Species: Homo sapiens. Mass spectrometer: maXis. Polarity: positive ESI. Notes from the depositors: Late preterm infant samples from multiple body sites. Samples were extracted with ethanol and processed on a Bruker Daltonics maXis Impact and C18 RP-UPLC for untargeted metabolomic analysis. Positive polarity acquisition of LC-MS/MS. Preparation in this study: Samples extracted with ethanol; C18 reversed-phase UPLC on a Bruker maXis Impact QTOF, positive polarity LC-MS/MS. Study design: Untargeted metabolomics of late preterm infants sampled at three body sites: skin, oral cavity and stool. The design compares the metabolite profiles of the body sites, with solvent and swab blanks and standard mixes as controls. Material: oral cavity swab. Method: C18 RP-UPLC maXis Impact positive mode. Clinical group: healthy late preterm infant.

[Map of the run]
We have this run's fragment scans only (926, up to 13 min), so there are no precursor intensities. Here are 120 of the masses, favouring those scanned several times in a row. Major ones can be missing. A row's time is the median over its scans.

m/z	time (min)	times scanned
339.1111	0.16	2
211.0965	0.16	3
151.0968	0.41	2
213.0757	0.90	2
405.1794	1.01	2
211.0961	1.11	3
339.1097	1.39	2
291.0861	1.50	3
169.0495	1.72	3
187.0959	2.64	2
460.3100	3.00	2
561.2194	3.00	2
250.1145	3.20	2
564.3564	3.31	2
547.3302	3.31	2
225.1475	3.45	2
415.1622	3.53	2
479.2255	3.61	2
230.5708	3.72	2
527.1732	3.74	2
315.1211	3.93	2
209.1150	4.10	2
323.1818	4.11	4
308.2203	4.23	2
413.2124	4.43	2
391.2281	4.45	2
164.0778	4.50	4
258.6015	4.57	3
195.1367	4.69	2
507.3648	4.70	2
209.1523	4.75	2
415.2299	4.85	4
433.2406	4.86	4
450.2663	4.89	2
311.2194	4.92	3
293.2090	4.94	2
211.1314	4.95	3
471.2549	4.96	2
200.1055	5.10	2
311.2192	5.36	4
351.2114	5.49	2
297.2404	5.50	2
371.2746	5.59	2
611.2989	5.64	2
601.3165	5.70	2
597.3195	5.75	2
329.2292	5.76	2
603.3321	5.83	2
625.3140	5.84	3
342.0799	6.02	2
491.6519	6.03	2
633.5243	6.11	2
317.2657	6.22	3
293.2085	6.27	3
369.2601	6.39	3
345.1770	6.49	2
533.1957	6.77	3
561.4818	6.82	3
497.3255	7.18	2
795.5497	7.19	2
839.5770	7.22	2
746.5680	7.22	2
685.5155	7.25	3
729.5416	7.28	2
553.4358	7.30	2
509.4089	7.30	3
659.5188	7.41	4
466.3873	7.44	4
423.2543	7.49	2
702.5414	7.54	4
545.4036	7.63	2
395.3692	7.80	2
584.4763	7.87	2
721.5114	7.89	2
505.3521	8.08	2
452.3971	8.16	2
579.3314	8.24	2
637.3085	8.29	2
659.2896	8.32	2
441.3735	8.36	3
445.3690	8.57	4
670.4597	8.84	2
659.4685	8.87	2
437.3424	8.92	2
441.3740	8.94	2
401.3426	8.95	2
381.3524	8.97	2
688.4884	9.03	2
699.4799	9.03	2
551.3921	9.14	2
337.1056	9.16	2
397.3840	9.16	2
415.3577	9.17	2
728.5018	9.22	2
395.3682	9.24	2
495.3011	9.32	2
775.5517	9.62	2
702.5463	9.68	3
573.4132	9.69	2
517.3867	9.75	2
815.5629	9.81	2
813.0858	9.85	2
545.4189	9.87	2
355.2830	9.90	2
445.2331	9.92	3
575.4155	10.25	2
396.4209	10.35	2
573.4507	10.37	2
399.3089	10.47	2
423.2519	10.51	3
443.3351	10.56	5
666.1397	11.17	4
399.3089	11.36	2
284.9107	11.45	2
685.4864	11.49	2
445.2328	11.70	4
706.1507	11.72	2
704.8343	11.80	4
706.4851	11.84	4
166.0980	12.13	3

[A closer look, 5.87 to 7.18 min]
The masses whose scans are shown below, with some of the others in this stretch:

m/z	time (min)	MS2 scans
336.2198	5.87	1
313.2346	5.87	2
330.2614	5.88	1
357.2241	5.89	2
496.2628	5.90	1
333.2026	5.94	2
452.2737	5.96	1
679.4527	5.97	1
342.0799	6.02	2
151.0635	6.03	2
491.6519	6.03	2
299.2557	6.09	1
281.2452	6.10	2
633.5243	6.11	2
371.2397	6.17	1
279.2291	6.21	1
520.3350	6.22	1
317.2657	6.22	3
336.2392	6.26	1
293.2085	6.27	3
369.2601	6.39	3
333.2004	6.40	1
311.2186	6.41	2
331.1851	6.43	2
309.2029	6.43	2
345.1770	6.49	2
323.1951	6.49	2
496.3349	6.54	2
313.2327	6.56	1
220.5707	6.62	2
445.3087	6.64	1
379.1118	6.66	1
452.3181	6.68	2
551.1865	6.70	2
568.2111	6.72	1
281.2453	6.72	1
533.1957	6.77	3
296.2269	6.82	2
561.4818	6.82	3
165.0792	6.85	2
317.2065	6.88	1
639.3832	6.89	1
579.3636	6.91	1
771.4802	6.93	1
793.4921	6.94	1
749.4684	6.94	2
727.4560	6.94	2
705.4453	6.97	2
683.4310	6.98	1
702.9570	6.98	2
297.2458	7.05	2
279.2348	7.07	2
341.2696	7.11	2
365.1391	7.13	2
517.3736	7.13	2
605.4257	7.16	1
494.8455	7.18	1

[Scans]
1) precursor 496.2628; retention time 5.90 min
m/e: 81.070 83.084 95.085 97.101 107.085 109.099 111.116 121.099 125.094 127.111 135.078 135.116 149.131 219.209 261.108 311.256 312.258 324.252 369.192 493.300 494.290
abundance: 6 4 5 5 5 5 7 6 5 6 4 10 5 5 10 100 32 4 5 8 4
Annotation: Composition C22H43NO9P+; not identified further. Class: Glycerophospholipids.
Peak assignments:
  324.252 C19H34NO3+
  311.256 C19H35O3+
  261.108 C8H22O7P+
  219.209 C16H27+
  149.131 C11H17+
  135.116 C10H15+
  127.111 C8H15O+
  125.094 C8H13O+
  111.116 C8H15+
  109.099 C8H13+
  107.085 C8H11+
  97.101 C7H13+
  95.085 C7H11+
  83.084 C6H11+
  81.070 C6H9+

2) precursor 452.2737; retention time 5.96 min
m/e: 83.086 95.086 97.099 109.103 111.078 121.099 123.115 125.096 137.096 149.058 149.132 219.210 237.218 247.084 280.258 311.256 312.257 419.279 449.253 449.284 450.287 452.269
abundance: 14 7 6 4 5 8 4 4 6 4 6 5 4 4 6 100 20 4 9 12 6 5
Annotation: Lipid: LPE 16:1 (C21H42NO7P, [M+H]+).
Peak assignments:
  311.256 C19H35O3+
  219.210 C16H27+
  149.132 C11H17+
  149.058 C9H9O2+
  137.096 C9H13O+
  125.096 C8H13O+
  121.099 C9H13+
  109.103 C8H13+
  97.099 C7H13+
  95.086 C7H11+
  83.086 C6H11+

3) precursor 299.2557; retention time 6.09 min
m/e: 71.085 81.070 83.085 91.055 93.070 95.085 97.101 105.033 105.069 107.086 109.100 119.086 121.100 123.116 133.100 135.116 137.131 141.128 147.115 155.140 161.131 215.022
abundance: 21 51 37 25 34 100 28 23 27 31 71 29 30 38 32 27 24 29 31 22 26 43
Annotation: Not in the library, but it fragments like FA 18:2;O offset by +2.0157 = +H2. (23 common, 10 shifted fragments) Formula C18H34O3, [M+H]+. The link is tentative.
Peak assignments:
  161.131 C12H17+
  147.115 C11H15+
  141.128 C9H17O+
  137.131 C10H17+
  135.116 C10H15+
  133.100 C10H13+
  123.116 C9H15+
  121.100 C9H13+
  119.086 C9H11+
  109.100 C8H13+
  107.086 C8H11+
  105.069 C8H9+
  97.101 C7H13+
  95.085 C7H11+
  93.070 C7H9+
  91.055 C7H7+
  83.085 C6H11+
  81.070 C6H9+
  71.085 C5H11+

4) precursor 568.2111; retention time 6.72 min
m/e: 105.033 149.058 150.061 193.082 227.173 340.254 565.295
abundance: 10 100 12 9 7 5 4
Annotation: C30H34NO10+; most likely C30H30O10 as [M+NH4]+. No structure assigned. This scan alone may not settle the call.
Peak assignments:
  149.058 C9H9O2+
  105.033 C7H5O+
Chance of each structure for C30H30O10 [M+NH4]+:
  12% O=C(OCCOCCOC(=O)c1ccccc1C(=O)OCCOCCOC(=O)c1ccccc1)c1ccccc1 (in silico)
  5% O=C(OCCOCCOC(=O)c1ccc(C(=O)OCCOCCOC(=O)c2ccccc2)cc1)c1ccccc1 (in silico)
  83% something else

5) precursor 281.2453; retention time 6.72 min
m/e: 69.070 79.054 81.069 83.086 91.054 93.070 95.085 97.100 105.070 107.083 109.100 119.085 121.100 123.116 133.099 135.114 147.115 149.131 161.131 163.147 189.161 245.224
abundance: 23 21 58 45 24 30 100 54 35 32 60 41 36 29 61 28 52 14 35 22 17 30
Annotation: Composition C18H33O2+; not identified further. This scan alone may not settle the call.
Peak assignments:
  245.224 C18H29+ (loss of 2 H2O)
  163.147 C12H19+
  149.131 C11H17+
  147.115 C11H15+
  123.116 C9H15+
  121.100 C9H13+
  119.085 C9H11+
  109.100 C8H13+
  105.070 C8H9+
  97.100 C7H13+
  95.085 C7H11+
  93.070 C7H9+
  91.054 C7H7+
  83.086 C6H11+
  81.069 C6H9+
  79.054 C6H7+
  69.070 C5H9+

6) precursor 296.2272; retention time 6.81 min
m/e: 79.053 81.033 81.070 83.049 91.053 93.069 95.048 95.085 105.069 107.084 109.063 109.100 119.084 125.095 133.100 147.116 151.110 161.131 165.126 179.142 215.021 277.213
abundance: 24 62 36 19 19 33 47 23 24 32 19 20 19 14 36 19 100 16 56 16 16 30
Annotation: A weak lead: FA 18:3;O, C18H30O3, [M+H]+. What was isolated is the M+1 isotope of that ion.

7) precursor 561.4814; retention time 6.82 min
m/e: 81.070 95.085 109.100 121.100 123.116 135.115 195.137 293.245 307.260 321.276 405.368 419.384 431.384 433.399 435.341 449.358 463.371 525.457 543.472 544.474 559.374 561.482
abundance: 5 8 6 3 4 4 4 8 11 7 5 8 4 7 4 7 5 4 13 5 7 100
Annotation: Composition C36H65O4+; not identified further. This scan alone may not settle the call.
Peak assignments:
  561.482 C36H65O4+ (precursor)
  543.472 C36H63O3+ (loss of H2O)
  449.358 C28H49O4+
  433.399 C29H53O2+
  431.384 C29H51O2+
  419.384 C28H51O2+
  405.368 C27H49O2+
  321.276 C21H37O2+
  307.260 C20H35O2+
  293.245 C19H33O2+
  195.137 C12H19O2+
  135.115 C10H15+
  123.116 C9H15+
  121.100 C9H13+
  109.100 C8H13+
  95.085 C7H11+
  81.070 C6H9+

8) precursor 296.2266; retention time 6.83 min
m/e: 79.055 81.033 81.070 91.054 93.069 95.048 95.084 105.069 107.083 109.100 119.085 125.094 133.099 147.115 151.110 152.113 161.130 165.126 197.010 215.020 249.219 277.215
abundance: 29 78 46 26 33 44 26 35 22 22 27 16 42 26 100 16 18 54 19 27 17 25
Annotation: A weak lead: FA 18:3;O, C18H30O3, [M+H]+. What was isolated is the M+1 isotope of that ion.

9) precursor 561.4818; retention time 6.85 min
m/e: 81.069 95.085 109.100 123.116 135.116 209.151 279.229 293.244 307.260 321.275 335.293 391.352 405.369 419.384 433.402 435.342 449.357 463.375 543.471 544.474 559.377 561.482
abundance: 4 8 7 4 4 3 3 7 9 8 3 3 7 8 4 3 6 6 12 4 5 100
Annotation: Composition C36H65O4+; not identified further. This scan alone may not settle the call.
Peak assignments:
  561.482 C36H65O4+ (precursor)
  543.471 C36H63O3+ (loss of H2O)
  463.375 C29H51O4+ (loss of C7H14)
  449.357 C28H49O4+
  435.342 C27H47O4+
  433.402 C29H53O2+
  419.384 C28H51O2+
  405.369 C27H49O2+
  391.352 C26H47O2+
  335.293 C22H39O2+
  321.275 C21H37O2+
  307.260 C20H35O2+
  293.244 C19H33O2+
  279.229 C18H31O2+
  209.151 C13H21O2+
  135.116 C10H15+
  123.116 C9H15+
  109.100 C8H13+
  95.085 C7H11+
  81.069 C6H9+

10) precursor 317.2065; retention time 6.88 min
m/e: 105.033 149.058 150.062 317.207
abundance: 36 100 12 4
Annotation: A weak lead: FA 18:3;O, C18H30O3, [M+Na]+. This ion alone may not settle the call.

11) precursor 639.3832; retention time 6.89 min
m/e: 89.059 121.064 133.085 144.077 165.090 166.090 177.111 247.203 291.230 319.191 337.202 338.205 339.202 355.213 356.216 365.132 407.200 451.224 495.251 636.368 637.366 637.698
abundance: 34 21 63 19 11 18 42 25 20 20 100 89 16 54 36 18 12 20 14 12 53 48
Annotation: Fragments with one fitting formula: 89.059 C4H9O2+. Often a marker: 89.059 (polyethylene glycol unit); isomers are possible.

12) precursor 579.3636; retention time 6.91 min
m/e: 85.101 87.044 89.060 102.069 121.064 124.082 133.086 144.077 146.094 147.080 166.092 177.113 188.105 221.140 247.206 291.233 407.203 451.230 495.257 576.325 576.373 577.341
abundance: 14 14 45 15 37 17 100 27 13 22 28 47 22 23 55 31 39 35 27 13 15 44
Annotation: Fragments with one fitting formula: 89.060 C4H9O2+, 87.044 C4H7O2+, 85.101 C6H13+. Often a marker: 89.060 (polyethylene glycol unit); isomers are possible.

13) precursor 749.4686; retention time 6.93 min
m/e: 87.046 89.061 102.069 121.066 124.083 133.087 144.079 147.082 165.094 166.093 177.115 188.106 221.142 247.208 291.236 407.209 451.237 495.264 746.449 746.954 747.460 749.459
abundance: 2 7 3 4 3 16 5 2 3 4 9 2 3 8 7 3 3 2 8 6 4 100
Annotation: Fragments with one fitting formula: 89.061 C4H9O2+. Often a marker: 89.061 (polyethylene glycol unit); isomers are possible.

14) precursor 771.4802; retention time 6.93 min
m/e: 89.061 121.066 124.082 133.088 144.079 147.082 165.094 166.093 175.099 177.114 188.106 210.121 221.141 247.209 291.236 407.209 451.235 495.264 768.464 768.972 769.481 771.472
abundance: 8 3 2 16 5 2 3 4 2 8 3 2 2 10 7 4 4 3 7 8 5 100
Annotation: Fragments with one fitting formula: 89.061 C4H9O2+. Often a marker: 89.061 (polyethylene glycol unit); isomers are possible.

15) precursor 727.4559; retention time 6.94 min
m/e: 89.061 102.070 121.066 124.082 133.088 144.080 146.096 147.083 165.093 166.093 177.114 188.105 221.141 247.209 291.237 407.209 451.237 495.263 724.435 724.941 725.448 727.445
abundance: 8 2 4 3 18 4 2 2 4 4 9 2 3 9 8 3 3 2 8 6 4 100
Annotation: Tentative composition C37H68NaO12+. This ion alone may not settle the call.

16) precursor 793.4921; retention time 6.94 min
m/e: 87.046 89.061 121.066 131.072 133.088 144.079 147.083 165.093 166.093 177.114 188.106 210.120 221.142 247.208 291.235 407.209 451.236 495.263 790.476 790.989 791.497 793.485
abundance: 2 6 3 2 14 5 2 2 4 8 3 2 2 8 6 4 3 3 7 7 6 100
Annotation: Fragments with one fitting formula: 89.061 C4H9O2+, 87.046 C4H7O2+. Often a marker: 89.061 (polyethylene glycol unit); isomers are possible.

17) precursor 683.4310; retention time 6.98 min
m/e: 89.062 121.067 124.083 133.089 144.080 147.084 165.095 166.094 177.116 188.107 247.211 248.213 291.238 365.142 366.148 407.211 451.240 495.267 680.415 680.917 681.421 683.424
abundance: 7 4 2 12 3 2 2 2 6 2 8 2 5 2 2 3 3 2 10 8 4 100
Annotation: Tentative composition C35H64NaO11+. This scan alone may not settle the call.

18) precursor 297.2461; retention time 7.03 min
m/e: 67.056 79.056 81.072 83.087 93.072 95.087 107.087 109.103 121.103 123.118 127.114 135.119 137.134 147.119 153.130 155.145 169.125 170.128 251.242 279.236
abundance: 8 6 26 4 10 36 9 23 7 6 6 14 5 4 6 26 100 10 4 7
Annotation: Fragments with one fitting formula: 123.118 C9H15+, 121.103 C9H13+, 109.103 C8H13+, 107.087 C8H11+, 95.087 C7H11+, 67.056 C5H7+.

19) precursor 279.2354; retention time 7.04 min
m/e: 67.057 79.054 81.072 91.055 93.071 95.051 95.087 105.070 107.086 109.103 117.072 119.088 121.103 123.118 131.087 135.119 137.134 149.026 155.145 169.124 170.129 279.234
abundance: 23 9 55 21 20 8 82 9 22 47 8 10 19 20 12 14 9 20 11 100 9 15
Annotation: Fragments with one fitting formula: 137.134 C10H17+, 123.118 C9H15+, 109.103 C8H13+, 107.086 C8H11+, 95.051 C6H7O+, 93.071 C7H9+.

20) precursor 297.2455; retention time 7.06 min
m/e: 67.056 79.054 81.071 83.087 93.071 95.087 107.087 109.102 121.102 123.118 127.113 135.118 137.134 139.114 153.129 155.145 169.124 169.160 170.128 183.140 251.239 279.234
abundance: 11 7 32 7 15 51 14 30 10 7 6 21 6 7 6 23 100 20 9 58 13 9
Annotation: Precursor loses CH2O2 to 251.239. Fragments with one fitting formula: 153.129 C10H17O+, 137.134 C10H17+, 135.118 C10H15+, 123.118 C9H15+, 121.102 C9H13+, 109.102 C8H13+, 107.087 C8H11+, 95.087 C7H11+, 93.071 C7H9+, 83.087 C6H11+, 81.071 C6H9+, 67.056 C5H7+.

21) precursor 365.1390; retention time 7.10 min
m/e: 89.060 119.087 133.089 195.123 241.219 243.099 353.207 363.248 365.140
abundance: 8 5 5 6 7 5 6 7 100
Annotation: Tentative composition C20H22NaO5+. This scan alone may not settle the call.

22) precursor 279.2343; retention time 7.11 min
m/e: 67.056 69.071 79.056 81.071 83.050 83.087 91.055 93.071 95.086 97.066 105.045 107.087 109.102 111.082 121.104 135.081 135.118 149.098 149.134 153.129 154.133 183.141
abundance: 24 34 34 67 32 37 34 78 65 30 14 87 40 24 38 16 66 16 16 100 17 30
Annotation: Ranked ion formulas (unconfirmed): C18H31O2+, score 0.55. Under C18H31O2+: fragment formulas: 153.129 C10H17O+, 149.134 C11H17+, 135.118 C10H15+, 135.081 C9H11O+, 109.102 C8H13+, 107.087 C8H11+, 97.066 C6H9O+, 95.086 C7H11+, 93.071 C7H9+, 91.055 C7H7+, 83.050 C5H7O+, 81.071 C6H9+, 79.056 C6H7+, 69.071 C5H9+, 67.056 C5H7+.

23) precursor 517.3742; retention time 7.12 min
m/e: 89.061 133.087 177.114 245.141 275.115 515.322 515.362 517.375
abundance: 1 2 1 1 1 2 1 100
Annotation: C26H54NaO8+; most likely C26H54O8 as [M+Na]+. No structure assigned. This ion alone may not settle the call.
Peak assignments:
  517.375 C26H54NaO8+ (precursor)
  177.114 C8H17O4+
  133.087 C6H13O3+
  89.061 C4H9O2+

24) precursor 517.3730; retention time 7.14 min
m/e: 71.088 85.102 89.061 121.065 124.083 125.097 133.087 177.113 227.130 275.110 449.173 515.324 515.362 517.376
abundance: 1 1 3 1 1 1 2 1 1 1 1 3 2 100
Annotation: Tentative composition C26H54NaO8+. This ion alone may not settle the call.
Peak assignments:
  517.376 C26H54NaO8+ (precursor)
  227.130 C12H19O4+
  177.113 C8H17O4+
  133.087 C6H13O3+
  125.097 C8H13O+
  121.065 C8H9O+
  89.061 C4H9O2+
  85.102 C6H13+

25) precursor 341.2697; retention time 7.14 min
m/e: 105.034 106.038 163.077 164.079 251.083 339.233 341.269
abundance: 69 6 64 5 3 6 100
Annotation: Ranked ion formulas (unconfirmed): C20H37O4+, score 0.54. Top candidate: [M+H]+ of C20H36O4. Under C20H37O4+: fragment formulas: 163.077 C10H11O2+, 105.034 C7H5O+.

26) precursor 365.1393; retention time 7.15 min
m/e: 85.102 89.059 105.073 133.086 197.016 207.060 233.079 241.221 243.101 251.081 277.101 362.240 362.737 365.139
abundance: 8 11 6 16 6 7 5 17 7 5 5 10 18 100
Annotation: Tentative composition C20H22NaO5+. This scan alone may not settle the call.

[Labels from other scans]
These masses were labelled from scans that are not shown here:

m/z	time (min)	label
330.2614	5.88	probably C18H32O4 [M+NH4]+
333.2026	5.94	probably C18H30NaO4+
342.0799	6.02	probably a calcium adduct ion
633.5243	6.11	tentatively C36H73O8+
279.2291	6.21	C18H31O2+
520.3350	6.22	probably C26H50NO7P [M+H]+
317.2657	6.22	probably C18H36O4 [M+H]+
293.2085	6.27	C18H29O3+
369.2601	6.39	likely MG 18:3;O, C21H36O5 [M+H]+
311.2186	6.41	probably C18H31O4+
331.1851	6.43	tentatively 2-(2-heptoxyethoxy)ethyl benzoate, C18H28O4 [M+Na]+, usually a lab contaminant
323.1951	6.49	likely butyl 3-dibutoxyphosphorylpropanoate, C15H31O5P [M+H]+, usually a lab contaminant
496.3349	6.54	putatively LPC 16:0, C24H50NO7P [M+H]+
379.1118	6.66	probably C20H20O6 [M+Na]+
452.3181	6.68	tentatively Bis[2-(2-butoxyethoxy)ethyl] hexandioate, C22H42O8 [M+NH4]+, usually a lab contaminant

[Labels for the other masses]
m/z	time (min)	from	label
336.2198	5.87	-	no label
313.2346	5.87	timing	probably [M+H]+ of the molecule that gives 330.2614 (C18H32O4)
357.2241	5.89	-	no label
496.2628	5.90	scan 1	C22H43NO9P+
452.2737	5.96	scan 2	LPE 16:1, C21H42NO7P [M+H]+
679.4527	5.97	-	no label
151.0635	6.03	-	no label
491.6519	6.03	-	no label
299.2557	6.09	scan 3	probably C18H34O3 [M+H]+
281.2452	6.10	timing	probably [M+H-H2O]+ of the molecule that gives 299.2557 (C18H34O3)
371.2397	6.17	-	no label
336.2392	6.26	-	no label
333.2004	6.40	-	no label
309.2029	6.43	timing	probably [M+H]+ of the molecule that gives 331.1851 (tentatively 2-(2-heptoxyethoxy)ethyl benzoate), usually a lab contaminant
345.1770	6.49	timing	probably [M+Na]+ of the molecule that gives 323.1951 (likely butyl 3-dibutoxyphosphorylpropanoate), usually a lab contaminant
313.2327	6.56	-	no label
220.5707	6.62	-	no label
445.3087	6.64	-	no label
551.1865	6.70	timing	probably [M+H]+ of the molecule that gives 568.2111 (C30H30O10)
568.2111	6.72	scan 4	probably C30H30O10 [M+NH4]+
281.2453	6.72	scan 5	probably C18H33O2+
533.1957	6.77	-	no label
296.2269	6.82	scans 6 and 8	perhaps an isotope peak of C18H31O3+
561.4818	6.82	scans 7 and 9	probably C36H65O4+
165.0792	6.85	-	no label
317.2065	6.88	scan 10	tentatively FA 18:3;O, C18H30O3 [M+Na]+
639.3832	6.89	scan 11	no label
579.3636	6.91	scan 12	no label
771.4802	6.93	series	probably an ethoxylated polymer, in a series 44.026 Da apart in neutral mass
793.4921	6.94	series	probably an ethoxylated polymer, in a series 44.026 Da apart in neutral mass
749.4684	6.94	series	probably an ethoxylated polymer, in a series 44.026 Da apart in neutral mass
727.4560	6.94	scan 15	tentatively C37H68NaO12+, in a PEG-type series, so probably a contaminant
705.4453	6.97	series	probably an ethoxylated polymer, in a series 44.026 Da apart in neutral mass
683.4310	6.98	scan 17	tentatively C35H64NaO11+, in a PEG-type series, so probably a contaminant
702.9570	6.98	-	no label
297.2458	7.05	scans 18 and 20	no label
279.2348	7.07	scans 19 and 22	no label
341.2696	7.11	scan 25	no label
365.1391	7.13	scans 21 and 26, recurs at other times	tentatively C20H22NaO5+ (perhaps background, or a peak's tail)
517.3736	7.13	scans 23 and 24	probably C26H54O8 [M+Na]+
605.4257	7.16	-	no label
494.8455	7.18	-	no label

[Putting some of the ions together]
- At 5.88 min, 2 masses probably come from one molecule, C18H32O4: 330.2614 [M+NH4]+ and 313.2346 [M+H]+.
- At 6.09 min, 2 masses probably come from one molecule, C18H34O3: 299.2557 [M+H]+ and 281.2452 [M+H-H2O]+.
- At 6.43 min, 2 masses probably come from one molecule, tentatively 2-(2-heptoxyethoxy)ethyl benzoate (C18H28O4), usually a lab contaminant: 331.1851 [M+Na]+ and 309.2029 [M+H]+.
- At 6.49 min, 2 masses probably come from one molecule, likely butyl 3-dibutoxyphosphorylpropanoate (C15H31O5P), usually a lab contaminant: 323.1951 [M+H]+ and 345.1770 [M+Na]+.
- At 6.72 min, 2 masses probably come from one molecule, C30H30O10: 568.2111 [M+NH4]+ and 551.1865 [M+H]+.